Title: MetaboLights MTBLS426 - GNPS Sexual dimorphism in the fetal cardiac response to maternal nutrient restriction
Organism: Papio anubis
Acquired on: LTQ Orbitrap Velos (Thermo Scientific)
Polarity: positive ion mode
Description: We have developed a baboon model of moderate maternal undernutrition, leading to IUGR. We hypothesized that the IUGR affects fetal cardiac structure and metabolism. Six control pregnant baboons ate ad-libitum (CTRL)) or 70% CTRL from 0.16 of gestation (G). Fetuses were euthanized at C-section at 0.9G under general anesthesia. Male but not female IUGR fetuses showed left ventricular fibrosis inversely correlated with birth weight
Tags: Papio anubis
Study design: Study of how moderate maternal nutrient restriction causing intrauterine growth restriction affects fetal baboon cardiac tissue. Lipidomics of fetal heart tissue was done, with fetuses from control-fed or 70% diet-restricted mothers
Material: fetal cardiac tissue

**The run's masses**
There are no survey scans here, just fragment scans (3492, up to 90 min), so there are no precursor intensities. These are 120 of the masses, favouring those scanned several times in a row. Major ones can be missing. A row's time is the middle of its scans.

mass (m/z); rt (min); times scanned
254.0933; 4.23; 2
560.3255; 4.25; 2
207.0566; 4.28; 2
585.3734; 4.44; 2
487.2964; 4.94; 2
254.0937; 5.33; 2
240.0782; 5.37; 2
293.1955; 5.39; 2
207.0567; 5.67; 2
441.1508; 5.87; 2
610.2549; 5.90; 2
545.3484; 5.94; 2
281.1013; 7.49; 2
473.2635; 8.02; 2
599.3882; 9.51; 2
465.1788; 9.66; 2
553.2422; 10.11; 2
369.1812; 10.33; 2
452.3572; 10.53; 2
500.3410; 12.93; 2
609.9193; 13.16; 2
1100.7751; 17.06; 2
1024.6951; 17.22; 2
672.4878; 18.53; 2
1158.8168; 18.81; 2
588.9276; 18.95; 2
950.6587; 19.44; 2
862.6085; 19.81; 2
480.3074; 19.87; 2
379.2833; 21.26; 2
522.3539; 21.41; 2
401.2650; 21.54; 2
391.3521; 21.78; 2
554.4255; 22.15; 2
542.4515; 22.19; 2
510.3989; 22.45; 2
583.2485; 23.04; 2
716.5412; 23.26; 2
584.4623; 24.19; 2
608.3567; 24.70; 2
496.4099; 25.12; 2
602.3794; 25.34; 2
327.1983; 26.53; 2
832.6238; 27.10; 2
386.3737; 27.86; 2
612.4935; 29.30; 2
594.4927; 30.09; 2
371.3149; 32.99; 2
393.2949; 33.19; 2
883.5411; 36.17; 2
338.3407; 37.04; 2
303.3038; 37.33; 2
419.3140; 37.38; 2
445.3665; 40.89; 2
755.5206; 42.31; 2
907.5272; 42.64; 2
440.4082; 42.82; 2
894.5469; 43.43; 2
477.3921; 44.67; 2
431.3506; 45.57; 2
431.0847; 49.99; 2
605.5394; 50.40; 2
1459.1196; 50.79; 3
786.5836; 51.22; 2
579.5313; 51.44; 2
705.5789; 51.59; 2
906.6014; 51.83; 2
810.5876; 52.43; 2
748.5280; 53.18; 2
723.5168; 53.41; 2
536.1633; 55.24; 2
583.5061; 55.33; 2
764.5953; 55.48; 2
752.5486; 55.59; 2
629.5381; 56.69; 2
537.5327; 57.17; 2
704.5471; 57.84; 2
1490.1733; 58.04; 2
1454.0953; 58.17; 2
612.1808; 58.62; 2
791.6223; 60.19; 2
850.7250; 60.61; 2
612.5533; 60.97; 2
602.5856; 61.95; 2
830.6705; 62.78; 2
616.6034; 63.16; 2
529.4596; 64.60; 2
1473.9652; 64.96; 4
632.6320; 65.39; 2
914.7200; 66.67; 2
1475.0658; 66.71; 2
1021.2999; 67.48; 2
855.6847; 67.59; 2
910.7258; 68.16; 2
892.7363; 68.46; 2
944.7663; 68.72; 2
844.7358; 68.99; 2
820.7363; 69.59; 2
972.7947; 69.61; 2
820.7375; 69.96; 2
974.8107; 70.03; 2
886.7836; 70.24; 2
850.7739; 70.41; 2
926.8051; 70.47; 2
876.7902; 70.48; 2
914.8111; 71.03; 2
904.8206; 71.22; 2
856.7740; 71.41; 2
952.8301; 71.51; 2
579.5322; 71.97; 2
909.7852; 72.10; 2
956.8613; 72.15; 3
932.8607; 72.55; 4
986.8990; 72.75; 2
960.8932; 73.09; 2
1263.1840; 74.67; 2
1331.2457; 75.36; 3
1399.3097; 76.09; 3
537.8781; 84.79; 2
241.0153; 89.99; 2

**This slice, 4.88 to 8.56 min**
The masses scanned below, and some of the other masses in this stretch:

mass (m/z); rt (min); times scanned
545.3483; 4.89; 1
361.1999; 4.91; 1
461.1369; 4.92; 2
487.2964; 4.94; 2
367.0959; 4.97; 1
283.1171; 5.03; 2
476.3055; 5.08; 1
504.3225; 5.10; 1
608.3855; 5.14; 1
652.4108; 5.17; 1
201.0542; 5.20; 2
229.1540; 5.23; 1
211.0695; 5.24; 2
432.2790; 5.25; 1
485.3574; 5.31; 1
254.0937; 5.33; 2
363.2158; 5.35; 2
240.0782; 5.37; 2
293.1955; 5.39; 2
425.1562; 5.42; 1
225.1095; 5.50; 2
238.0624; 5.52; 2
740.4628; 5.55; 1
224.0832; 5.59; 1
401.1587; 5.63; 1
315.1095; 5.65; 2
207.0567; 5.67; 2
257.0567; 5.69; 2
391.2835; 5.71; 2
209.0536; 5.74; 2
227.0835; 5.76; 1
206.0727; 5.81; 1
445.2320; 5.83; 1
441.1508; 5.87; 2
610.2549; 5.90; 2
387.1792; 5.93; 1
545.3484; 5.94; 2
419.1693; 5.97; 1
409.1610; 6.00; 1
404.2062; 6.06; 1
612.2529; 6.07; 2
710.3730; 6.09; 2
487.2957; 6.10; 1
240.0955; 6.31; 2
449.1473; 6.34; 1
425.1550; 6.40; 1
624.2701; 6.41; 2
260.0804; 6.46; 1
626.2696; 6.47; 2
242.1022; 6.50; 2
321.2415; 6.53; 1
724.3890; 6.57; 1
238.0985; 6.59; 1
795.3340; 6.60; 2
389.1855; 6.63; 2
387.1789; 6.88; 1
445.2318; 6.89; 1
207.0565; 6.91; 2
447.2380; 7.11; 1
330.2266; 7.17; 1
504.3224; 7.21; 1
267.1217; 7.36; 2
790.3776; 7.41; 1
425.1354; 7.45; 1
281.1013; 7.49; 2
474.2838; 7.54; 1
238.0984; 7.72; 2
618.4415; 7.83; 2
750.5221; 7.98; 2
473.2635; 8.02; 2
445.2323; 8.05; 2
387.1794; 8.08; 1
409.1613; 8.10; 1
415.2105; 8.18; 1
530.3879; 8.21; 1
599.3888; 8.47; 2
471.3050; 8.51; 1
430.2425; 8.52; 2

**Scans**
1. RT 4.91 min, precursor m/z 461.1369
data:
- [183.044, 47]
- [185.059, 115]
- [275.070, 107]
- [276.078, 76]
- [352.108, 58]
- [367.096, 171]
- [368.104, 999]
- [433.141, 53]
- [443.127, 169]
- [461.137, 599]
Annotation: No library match. Tentative formulas, best first: C30H21O5+ 0.68; C22H25N2O7S+ 0.30. If C30H21O5+: assigned product ions: 443.127 C30H19O4+, 433.141 C29H21O4+, 367.096 C24H15O4+, 275.070 C18H11O3+, 185.059 C12H9O2+, 183.044 C12H7O2+. Neutral losses: H2O to 443.127.

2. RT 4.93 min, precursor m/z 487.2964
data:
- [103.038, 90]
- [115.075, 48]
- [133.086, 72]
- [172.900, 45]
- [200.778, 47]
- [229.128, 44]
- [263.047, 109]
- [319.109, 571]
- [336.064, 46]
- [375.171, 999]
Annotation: Ion C29H44O4P+, likely [M+H]+ of C29H43O4P; structure open. Estimated probability 0.90. Likely class: Organic phosphoric acids and derivatives.
Peak assignments:
375.171 C21H28O4P+
319.109 C17H20O4P+
263.047 C13H12O4P+
Ranked candidates for C29H43O4P [M+H]+:
32% CC(C)(C)c1cc2c(c(C(C)(C)C)c1)OP(=O)(O)Oc1c(cc(C(C)(C)C)cc1C(C)(C)C)C2
4% CC(C)(C)c1ccc2c(C(C)(C)C)c1Cc1c(C(C)(C)C)ccc(c1C(C)(C)C)OP(=O)(O)O2
4% COP1(=O)Oc2c(cc(C(C)(C)C)cc2C(C)(C)C)-c2cc(C(C)(C)C)cc(C(C)(C)C)c2O1
4% CC(C)(C)c1cc2c(c(C(C)(C)C)c1)Cc1c(cc(C(C)(C)C)cc1C(C)(C)C)OP(=O)(O)O2
56% something else

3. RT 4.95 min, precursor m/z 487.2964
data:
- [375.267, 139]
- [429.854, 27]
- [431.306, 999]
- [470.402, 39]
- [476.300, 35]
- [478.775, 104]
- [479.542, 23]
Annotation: Ion C29H44O4P+, likely [M+H]+ of C29H43O4P; structure open. Estimated probability 0.88. Likely class: Organic phosphoric acids and derivatives. A better scan would help confirm this.
Ranked candidates for C29H43O4P [M+H]+:
43% CC(C)(C)c1cc2c(c(C(C)(C)C)c1)OP(=O)(O)Oc1c(cc(C(C)(C)C)cc1C(C)(C)C)C2
3% CC(C)(C)c1ccc2c(C(C)(C)C)c1Cc1c(C(C)(C)C)ccc(c1C(C)(C)C)OP(=O)(O)O2
3% COP1(=O)Oc2c(cc(C(C)(C)C)cc2C(C)(C)C)-c2cc(C(C)(C)C)cc(C(C)(C)C)c2O1
3% CC(C)(C)c1cc2c(c(C(C)(C)C)c1)Cc1c(cc(C(C)(C)C)cc1C(C)(C)C)OP(=O)(O)O2
48% something else

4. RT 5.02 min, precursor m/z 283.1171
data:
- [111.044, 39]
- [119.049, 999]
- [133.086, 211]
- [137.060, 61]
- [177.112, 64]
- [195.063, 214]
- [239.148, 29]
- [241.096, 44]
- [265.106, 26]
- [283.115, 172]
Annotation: Ion C14H19O6+, likely [M+H]+ of C14H18O6; structure open. Estimated probability 0.93.
Peak assignments:
283.115 C14H19O6+ precursor
137.060 C8H9O2+
133.086 C6H13O3+
119.049 C8H7O+

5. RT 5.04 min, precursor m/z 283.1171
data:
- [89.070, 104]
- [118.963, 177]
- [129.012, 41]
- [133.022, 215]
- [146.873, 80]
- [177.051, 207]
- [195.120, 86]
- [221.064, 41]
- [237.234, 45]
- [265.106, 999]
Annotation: Tentative composition C14H19O6+. Estimated probability 0.70.
Peak assignments:
265.106 C14H17O5+ (loss of H2O)

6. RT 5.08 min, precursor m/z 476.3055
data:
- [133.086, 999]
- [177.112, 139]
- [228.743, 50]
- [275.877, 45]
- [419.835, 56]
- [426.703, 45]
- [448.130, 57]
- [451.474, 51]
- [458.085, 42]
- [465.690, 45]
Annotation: [M+NH4]+ of C20H42O11, probably decaethylene glycol, OCCOCCOCCOCCOCCOCCOCCOCCOCCOCCO. Estimated probability 0.80. Likely class: Organooxygen compounds.
Peak assignments:
177.112 C8H17O4+ (*CCOCCOCCOCCO)
133.086 C6H13O3+ (*CCOCCOCCO)
Ranked candidates for C20H42O11 [M+NH4]+:
80% decaethylene glycol, OCCOCCOCCOCCOCCOCCOCCOCCOCCOCCO
20% something else

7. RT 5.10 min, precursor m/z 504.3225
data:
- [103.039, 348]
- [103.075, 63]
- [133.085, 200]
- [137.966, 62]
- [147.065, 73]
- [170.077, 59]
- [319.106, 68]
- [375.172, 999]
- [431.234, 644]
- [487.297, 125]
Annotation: Tentative composition C29H47NO4P+. Estimated probability 0.59.
Peak assignments:
487.297 C29H44O4P+ (loss of NH3)
431.234 C25H36O4P+ (loss of C4H11N)
375.172 C21H28O4P+
Ranked candidates for C29H43O4P [M+NH4]+:
28% CC(C)(C)c1cc2c(c(C(C)(C)C)c1)OP(=O)(O)Oc1c(cc(C(C)(C)C)cc1C(C)(C)C)C2
72% something else

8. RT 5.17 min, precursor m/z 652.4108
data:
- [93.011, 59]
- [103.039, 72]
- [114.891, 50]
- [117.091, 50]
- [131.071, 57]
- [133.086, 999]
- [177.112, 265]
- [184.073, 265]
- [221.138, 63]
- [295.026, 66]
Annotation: [M+NH4]+ of C28H58O15; probably HO-PEG14-OH, OCCOCCOCCOCCOCCOCCOCCOCCOCCOCCOCCOCCOCCOCCO or a near isomer. Estimated probability 0.75. Likely class: Organooxygen compounds.
Peak assignments:
221.138 C10H21O5+
177.112 C8H17O4+
133.086 C6H13O3+
131.071 C6H11O3+
117.091 C6H13O2+
103.039 C4H7O3+
Ranked candidates for C28H58O15 [M+NH4]+:
39% HO-PEG14-OH, OCCOCCOCCOCCOCCOCCOCCOCCOCCOCCOCCOCCOCCOCCO
61% something else

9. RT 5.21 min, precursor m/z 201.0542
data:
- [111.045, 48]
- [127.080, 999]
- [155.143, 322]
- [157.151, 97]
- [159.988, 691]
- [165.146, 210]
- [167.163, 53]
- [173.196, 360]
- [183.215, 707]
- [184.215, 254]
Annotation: Ion formula C12H9O3+; adduct and structure open. A better scan would help confirm this. Much of the strong signal is not assigned to this ion.

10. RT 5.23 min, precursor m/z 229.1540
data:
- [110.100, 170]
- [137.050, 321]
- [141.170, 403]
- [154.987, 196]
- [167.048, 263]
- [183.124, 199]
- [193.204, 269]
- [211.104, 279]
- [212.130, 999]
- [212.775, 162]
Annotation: Tentative composition C11H21N2O3+. Much of the strong signal is not assigned to this ion.

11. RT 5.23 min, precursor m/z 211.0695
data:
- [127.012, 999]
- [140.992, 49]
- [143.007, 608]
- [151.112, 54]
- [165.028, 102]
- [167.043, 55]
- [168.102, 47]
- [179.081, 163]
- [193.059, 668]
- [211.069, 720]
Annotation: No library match. Formula: undetermined. Neutral losses: H2O to 193.059, C2H6O to 165.028, C5H8 to 143.007.

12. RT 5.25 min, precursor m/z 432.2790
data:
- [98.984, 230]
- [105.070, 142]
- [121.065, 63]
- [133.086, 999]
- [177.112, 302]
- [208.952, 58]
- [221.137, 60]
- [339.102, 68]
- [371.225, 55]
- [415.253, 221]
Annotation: [M+NH4]+ of C18H38O10; probably Nonaethylene glycol, OCCOCCOCCOCCOCCOCCOCCOCCOCCO or a near isomer. Estimated probability 0.82. Likely class: Organooxygen compounds.
Peak assignments:
415.253 C18H39O10+ (loss of NH3)
371.225 C16H35O9+ (loss of C2H7NO)
221.137 C10H21O5+
177.112 C8H17O4+
133.086 C6H13O3+
121.065 C8H9O+
105.070 C8H9+
Ranked candidates for C18H38O10 [M+NH4]+:
38% Nonaethylene glycol, OCCOCCOCCOCCOCCOCCOCCOCCOCCO
62% something else

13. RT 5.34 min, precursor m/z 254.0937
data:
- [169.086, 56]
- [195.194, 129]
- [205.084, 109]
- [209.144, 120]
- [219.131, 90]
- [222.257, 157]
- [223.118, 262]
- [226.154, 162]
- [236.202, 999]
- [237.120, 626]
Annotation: Ion formula C13H17ClNO2+; adduct and structure open. A better scan would help confirm this. Much of the strong signal is not assigned to this ion.

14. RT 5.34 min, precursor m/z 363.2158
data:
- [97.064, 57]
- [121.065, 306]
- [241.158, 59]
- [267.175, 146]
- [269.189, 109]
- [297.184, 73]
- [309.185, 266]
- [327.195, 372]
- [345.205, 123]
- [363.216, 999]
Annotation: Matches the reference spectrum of Hydrocortisone. Formula C21H30O5, ion [M+H]+, structure CC12CCC(=O)C=C1CCC1C2C(O)CC2(C)C1CCC2(O)C(=O)CO.
Peak assignments:
363.216 C21H31O5+ precursor
345.205 C21H29O4+ (loss of H2O)
327.195 C21H27O3+ (loss of 2 H2O)
309.185 C21H25O2+ (loss of 3 H2O)
297.184 C20H25O2+
269.189 C19H25O+ (loss of C2H6O4)
267.175 C19H23O+
241.158 C17H21O+
121.065 C8H9O+
97.064 C6H9O+

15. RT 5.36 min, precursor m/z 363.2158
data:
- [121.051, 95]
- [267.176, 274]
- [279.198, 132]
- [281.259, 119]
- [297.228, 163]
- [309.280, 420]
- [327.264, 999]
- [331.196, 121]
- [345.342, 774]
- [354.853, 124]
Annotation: Tentative composition C21H31O5+. Much of the strong signal is not assigned to this ion.

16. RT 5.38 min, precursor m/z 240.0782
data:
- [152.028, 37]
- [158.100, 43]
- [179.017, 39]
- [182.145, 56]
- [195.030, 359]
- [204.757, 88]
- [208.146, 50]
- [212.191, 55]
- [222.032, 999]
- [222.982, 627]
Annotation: Ion formula C12H15ClNO2+; adduct and structure open. A better scan would help confirm this. Much of the strong signal is not assigned to this ion.

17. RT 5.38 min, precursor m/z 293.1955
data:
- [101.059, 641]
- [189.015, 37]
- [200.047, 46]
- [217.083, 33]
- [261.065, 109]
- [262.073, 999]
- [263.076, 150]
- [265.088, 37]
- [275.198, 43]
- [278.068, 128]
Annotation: Tentative composition C14H29O6+. A better scan would help confirm this.

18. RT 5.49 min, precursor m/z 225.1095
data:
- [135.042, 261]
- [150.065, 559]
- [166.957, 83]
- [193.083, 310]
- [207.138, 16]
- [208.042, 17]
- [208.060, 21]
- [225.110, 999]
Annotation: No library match. Formula: undetermined. Neutral losses: CH4O to 193.083.

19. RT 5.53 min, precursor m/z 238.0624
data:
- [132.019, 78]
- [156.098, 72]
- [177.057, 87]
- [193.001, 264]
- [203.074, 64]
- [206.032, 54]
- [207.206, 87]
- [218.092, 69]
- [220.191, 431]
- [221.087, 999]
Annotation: Ion formula C12H13ClNO2+; adduct and structure open. A better scan would help confirm this. Much of the strong signal is not assigned to this ion.

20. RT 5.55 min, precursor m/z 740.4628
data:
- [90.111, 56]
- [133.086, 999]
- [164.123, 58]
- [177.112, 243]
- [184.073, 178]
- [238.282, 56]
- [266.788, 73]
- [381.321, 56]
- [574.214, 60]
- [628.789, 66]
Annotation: [M+NH4]+ of C32H66O17, probably HO-PEG16-OH, OCCOCCOCCOCCOCCOCCOCCOCCOCCOCCOCCOCCOCCOCCOCCOCCO. Estimated probability 0.71.
Peak assignments:
177.112 C8H17O4+ (*CCOCCOCCOCCO)
133.086 C6H13O3+ (*CCOCCOCCO)
Ranked candidates for C32H66O17 [M+NH4]+:
71% HO-PEG16-OH, OCCOCCOCCOCCOCCOCCOCCOCCOCCOCCOCCOCCOCCOCCOCCOCCO
29% something else

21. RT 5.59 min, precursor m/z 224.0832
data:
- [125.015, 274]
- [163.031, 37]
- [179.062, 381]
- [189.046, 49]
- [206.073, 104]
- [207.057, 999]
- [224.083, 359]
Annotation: Tentatively Norketamine, NC1(c2ccccc2Cl)CCCCC1=O (C12H14ClNO, [M+H]+). Estimated probability 0.55.
Peak assignments:
224.083 C12H15ClNO+ precursor
207.057 C12H12ClO+ (loss of NH3)
206.073 C12H13ClN+ (loss of H2O)
189.046 C12H10Cl+ (loss of H2O + NH3)
179.062 C11H12Cl+ (loss of CH3NO)
125.015 C7H6Cl+ (loss of C5H9NO)
Ranked candidates for C12H14ClNO [M+H]+:
55% Norketamine, NC1(c2ccccc2Cl)CCCCC1=O
45% something else

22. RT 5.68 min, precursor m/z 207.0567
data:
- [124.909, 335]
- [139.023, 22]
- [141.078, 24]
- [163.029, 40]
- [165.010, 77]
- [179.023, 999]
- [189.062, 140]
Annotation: Elutes with scan 21, and the two masses fit one molecule, C12H14ClNO, as [M+H]+ there and [M+H-NH3]+ here. The ion is then C12H12ClO+.

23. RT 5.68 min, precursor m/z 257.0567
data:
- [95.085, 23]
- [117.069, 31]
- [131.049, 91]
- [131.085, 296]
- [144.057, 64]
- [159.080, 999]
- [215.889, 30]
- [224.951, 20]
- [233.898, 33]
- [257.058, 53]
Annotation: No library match. Tentative formulas, best first: C11H14O5P+ 0.60; C12H14ClO4+ 0.35. The first would be C11H13O5P as [M+H]+. If C11H14O5P+: peaks explained: 159.080 C11H11O+, 131.085 C10H11+, 131.049 C9H7O+. Neutral losses: H3PO4 to 159.080.

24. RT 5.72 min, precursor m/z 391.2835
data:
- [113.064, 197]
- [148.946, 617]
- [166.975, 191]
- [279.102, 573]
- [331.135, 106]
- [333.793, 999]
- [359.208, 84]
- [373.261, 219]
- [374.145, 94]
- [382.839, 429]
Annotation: Tentative composition C24H39O4+. Much of the strong signal is not assigned to this ion.

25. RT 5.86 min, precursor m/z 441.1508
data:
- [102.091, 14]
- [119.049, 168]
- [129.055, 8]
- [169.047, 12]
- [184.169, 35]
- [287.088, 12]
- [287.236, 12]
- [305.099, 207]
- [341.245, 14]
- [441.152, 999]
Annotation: Ion C22H26NaO8+, likely [M+Na]+ of C22H26O8; structure open. Estimated probability 0.94. Likely class: Benzene and substituted derivatives.
Peak assignments:
441.152 C22H26NaO8+ precursor
305.099 C14H18NaO6+
287.088 C14H16NaO5+
169.047 C6H10NaO4+
119.049 C8H7O+

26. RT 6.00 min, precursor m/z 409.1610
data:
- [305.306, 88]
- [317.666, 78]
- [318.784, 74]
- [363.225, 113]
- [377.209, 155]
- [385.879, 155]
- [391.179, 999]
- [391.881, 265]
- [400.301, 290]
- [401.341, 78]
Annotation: Tentative composition C22H26NaO6+. Much of the strong signal is not assigned to this ion.

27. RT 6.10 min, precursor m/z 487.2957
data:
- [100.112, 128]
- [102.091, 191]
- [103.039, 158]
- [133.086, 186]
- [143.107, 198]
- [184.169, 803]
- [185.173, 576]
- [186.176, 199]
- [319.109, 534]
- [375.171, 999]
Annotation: Tentative composition C29H44O4P+.

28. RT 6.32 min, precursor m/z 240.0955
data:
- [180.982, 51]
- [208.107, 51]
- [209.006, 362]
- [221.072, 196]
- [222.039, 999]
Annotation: Tentative composition C13H17ClNO+. What was isolated is the M+2 isotope of that ion.

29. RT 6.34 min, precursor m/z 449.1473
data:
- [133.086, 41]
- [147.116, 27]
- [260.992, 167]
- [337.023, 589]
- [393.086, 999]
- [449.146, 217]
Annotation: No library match. Tentative formulas, best first: C20H25N4O6S+ 0.31; C21H26N2O7P+ 0.11. Neutral losses: C4H8 to 393.086.

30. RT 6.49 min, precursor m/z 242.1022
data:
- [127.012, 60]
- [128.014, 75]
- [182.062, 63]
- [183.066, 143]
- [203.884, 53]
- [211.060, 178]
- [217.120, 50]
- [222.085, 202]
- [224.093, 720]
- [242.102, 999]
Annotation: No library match. Tentative formulas, best first: C11H16NO5+ 0.88. The first would be C11H15NO5 as [M+H]+. If C11H16NO5+: peaks explained: 224.093 C11H14NO4+, 211.060 C10H11O5+, 183.066 C9H11O4+. Neutral losses: H2O to 224.093, CH5N to 211.060.

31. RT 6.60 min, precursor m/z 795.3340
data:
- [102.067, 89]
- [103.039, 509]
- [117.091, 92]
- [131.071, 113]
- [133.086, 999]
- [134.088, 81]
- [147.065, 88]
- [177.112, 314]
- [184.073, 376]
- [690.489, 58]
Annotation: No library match. Formula: undetermined. Fragments with one fitting formula: 131.071 C6H11O3+, 103.039 C4H7O3+.

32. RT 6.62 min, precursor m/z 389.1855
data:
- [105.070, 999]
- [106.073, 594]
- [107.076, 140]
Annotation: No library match. Tentative formulas, best first: C24H25N2O3+ 0.13. Fragments with one fitting formula: 105.070 C8H9+.

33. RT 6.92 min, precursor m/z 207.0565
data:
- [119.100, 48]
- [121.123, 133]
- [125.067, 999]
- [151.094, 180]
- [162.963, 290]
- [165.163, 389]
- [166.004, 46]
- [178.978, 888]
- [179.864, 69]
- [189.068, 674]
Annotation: Ion formula C12H12ClO+; adduct and structure open. A better scan would help confirm this. Much of the strong signal is not assigned to this ion.

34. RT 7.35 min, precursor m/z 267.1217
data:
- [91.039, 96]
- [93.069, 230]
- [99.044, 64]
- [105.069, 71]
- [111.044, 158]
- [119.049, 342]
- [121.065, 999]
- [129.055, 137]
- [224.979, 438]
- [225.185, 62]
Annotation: Tentative composition C14H19O5+. Estimated probability 0.59.
Peak assignments:
129.055 C6H9O3+
121.065 C8H9O+
119.049 C8H7O+
111.044 C6H7O2+
105.069 C8H9+
99.044 C5H7O2+
93.069 C7H9+
91.039 C3H7O3+

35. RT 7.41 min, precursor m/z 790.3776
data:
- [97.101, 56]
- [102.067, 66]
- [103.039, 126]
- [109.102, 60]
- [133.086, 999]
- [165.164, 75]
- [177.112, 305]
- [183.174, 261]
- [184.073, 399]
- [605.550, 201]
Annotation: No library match. Formula: undetermined. Fragments with one fitting formula: 165.164 C12H21+, 109.102 C8H13+, 103.039 C4H7O3+, 97.101 C7H13+.

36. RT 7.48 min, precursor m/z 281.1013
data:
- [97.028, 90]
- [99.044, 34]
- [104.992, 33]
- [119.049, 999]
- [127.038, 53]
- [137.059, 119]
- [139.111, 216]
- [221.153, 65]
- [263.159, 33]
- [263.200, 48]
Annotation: Ion formula C14H17O6+; adduct and structure open. Estimated probability 0.95.
Peak assignments:
137.059 C8H9O2+
127.038 C6H7O3+
119.049 C8H7O+
97.028 C5H5O2+

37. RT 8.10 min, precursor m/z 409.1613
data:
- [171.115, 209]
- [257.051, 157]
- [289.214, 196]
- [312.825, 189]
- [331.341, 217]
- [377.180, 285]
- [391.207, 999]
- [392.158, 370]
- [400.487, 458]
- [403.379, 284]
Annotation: Tentative composition C22H26NaO6+. Much of the strong signal is not assigned to this ion.

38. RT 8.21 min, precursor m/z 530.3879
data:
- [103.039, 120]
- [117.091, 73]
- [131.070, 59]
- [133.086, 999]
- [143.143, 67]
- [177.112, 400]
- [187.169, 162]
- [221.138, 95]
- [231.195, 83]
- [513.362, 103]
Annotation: Ion C25H56NO10+, likely [M+NH4]+ of C25H52O10; structure open. Estimated probability 0.74. Likely class: Organooxygen compounds.
Peak assignments:
513.362 C25H53O10+ (loss of NH3)
231.195 C13H27O3+
221.138 C10H21O5+
187.169 C11H23O2+
177.112 C8H17O4+
143.143 C9H19O+
133.086 C6H13O3+
131.070 C6H11O3+
117.091 C6H13O2+
103.039 C4H7O3+
Ranked candidates for C25H52O10 [M+NH4]+:
39% CCCCCCCOCCOCCOCCOCCOCCOCCOCCOCCOCCO
6% CCCCCCCCCCC(OO)OCCOCCOCCOCCOCCOCCOCCO
55% something else

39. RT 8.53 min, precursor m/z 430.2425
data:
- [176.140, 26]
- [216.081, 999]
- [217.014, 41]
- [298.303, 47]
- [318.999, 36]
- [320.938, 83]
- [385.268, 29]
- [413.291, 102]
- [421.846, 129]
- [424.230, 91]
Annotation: Tentatively COC(=O)CCC(=O)OCCN1C(C)(C)CC(OC(=O)CCC(=O)OC)CC1(C)C (C21H35NO8, [M+H]+). Estimated probability 0.63. Likely class: Carboxylic acids and derivatives. A better scan would help confirm this.
Peak assignments:
216.081 C16H10N+
Ranked candidates for C21H35NO8 [M+H]+:
63% COC(=O)CCC(=O)OCCN1C(C)(C)CC(OC(=O)CCC(=O)OC)CC1(C)C
37% something else

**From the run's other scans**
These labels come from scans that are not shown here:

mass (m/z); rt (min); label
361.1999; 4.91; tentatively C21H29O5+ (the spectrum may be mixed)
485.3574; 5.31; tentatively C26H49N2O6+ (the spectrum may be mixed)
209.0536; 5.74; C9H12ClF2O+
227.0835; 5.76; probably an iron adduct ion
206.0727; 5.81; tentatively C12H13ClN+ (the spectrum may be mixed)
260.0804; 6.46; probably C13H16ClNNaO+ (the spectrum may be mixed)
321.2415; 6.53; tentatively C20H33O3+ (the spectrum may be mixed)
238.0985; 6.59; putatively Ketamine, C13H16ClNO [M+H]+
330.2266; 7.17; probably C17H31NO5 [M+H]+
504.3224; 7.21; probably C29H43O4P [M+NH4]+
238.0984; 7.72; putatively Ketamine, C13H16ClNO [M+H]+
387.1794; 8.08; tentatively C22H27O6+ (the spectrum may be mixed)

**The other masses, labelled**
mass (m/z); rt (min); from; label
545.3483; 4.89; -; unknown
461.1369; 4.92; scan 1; unknown
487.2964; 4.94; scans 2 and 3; probably C29H43O4P [M+H]+
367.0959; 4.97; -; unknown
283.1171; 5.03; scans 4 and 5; probably C14H18O6 [M+H]+
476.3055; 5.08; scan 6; likely decaethylene glycol, C20H42O11 [M+NH4]+, usually a lab contaminant
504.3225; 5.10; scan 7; tentatively C29H47NO4P+
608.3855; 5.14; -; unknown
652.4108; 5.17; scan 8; likely HO-PEG14-OH or an isomer, C28H58O15 [M+NH4]+, usually a lab contaminant
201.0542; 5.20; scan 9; probably C12H9O3+ (the spectrum may be mixed)
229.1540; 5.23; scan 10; tentatively C11H21N2O3+ (the spectrum may be mixed)
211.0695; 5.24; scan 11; unknown
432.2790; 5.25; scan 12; likely Nonaethylene glycol or an isomer, C18H38O10 [M+NH4]+, usually a lab contaminant
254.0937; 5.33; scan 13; probably C13H17ClNO2+ (the spectrum may be mixed)
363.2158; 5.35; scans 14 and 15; putatively Hydrocortisone, C21H30O5 [M+H]+
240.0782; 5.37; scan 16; probably C12H15ClNO2+ (the spectrum may be mixed)
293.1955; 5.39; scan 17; tentatively C14H29O6+
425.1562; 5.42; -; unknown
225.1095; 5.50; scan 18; unknown
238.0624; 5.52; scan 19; probably C12H13ClNO2+ (the spectrum may be mixed)
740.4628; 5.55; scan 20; likely HO-PEG16-OH, C32H66O17 [M+NH4]+, usually a lab contaminant
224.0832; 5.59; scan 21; tentatively Norketamine, C12H14ClNO [M+H]+
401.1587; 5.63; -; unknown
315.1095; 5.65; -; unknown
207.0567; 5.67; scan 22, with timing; probably [M+H-NH3]+ of the molecule that gives 224.0832 (tentatively Norketamine)
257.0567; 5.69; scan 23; unknown
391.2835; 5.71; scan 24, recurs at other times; tentatively C24H39O4+ (the spectrum may be mixed) (perhaps background, or a peak's tail)
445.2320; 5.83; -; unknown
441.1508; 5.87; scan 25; probably C22H26O8 [M+Na]+
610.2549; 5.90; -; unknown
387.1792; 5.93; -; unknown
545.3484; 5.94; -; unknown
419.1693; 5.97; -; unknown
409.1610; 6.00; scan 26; tentatively C22H26NaO6+ (the spectrum may be mixed)
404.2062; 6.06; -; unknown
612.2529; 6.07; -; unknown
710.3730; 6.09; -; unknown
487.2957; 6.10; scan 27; tentatively C29H44O4P+
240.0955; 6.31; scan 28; perhaps an isotope peak of C13H17ClNO+
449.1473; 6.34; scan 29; unknown
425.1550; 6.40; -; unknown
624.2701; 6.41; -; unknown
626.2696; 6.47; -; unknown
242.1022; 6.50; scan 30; unknown
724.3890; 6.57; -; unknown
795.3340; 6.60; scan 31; unknown
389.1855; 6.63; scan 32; unknown
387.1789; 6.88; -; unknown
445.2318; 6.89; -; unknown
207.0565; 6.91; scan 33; probably C12H12ClO+ (the spectrum may be mixed)
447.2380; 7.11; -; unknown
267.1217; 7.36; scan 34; tentatively C14H19O5+
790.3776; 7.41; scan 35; unknown
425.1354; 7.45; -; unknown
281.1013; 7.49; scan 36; C14H17O6+
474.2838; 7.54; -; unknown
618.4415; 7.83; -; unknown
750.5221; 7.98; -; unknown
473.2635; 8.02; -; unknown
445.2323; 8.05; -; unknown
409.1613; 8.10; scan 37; tentatively C22H26NaO6+ (the spectrum may be mixed)
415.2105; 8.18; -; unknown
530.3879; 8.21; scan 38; probably C25H52O10 [M+NH4]+
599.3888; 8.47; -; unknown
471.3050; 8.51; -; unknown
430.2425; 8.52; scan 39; tentatively COC(=O)CCC(=O)OCCN1C(C)(C)CC(OC(=O)CCC(=O)OC)CC1(C)C, C21H35NO8 [M+H]+, usually a lab contaminant

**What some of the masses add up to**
- At 5.59 min, 2 masses probably come from one molecule, tentatively Norketamine (C12H14ClNO): 224.0832 [M+H]+ and 207.0567 [M+H-NH3]+.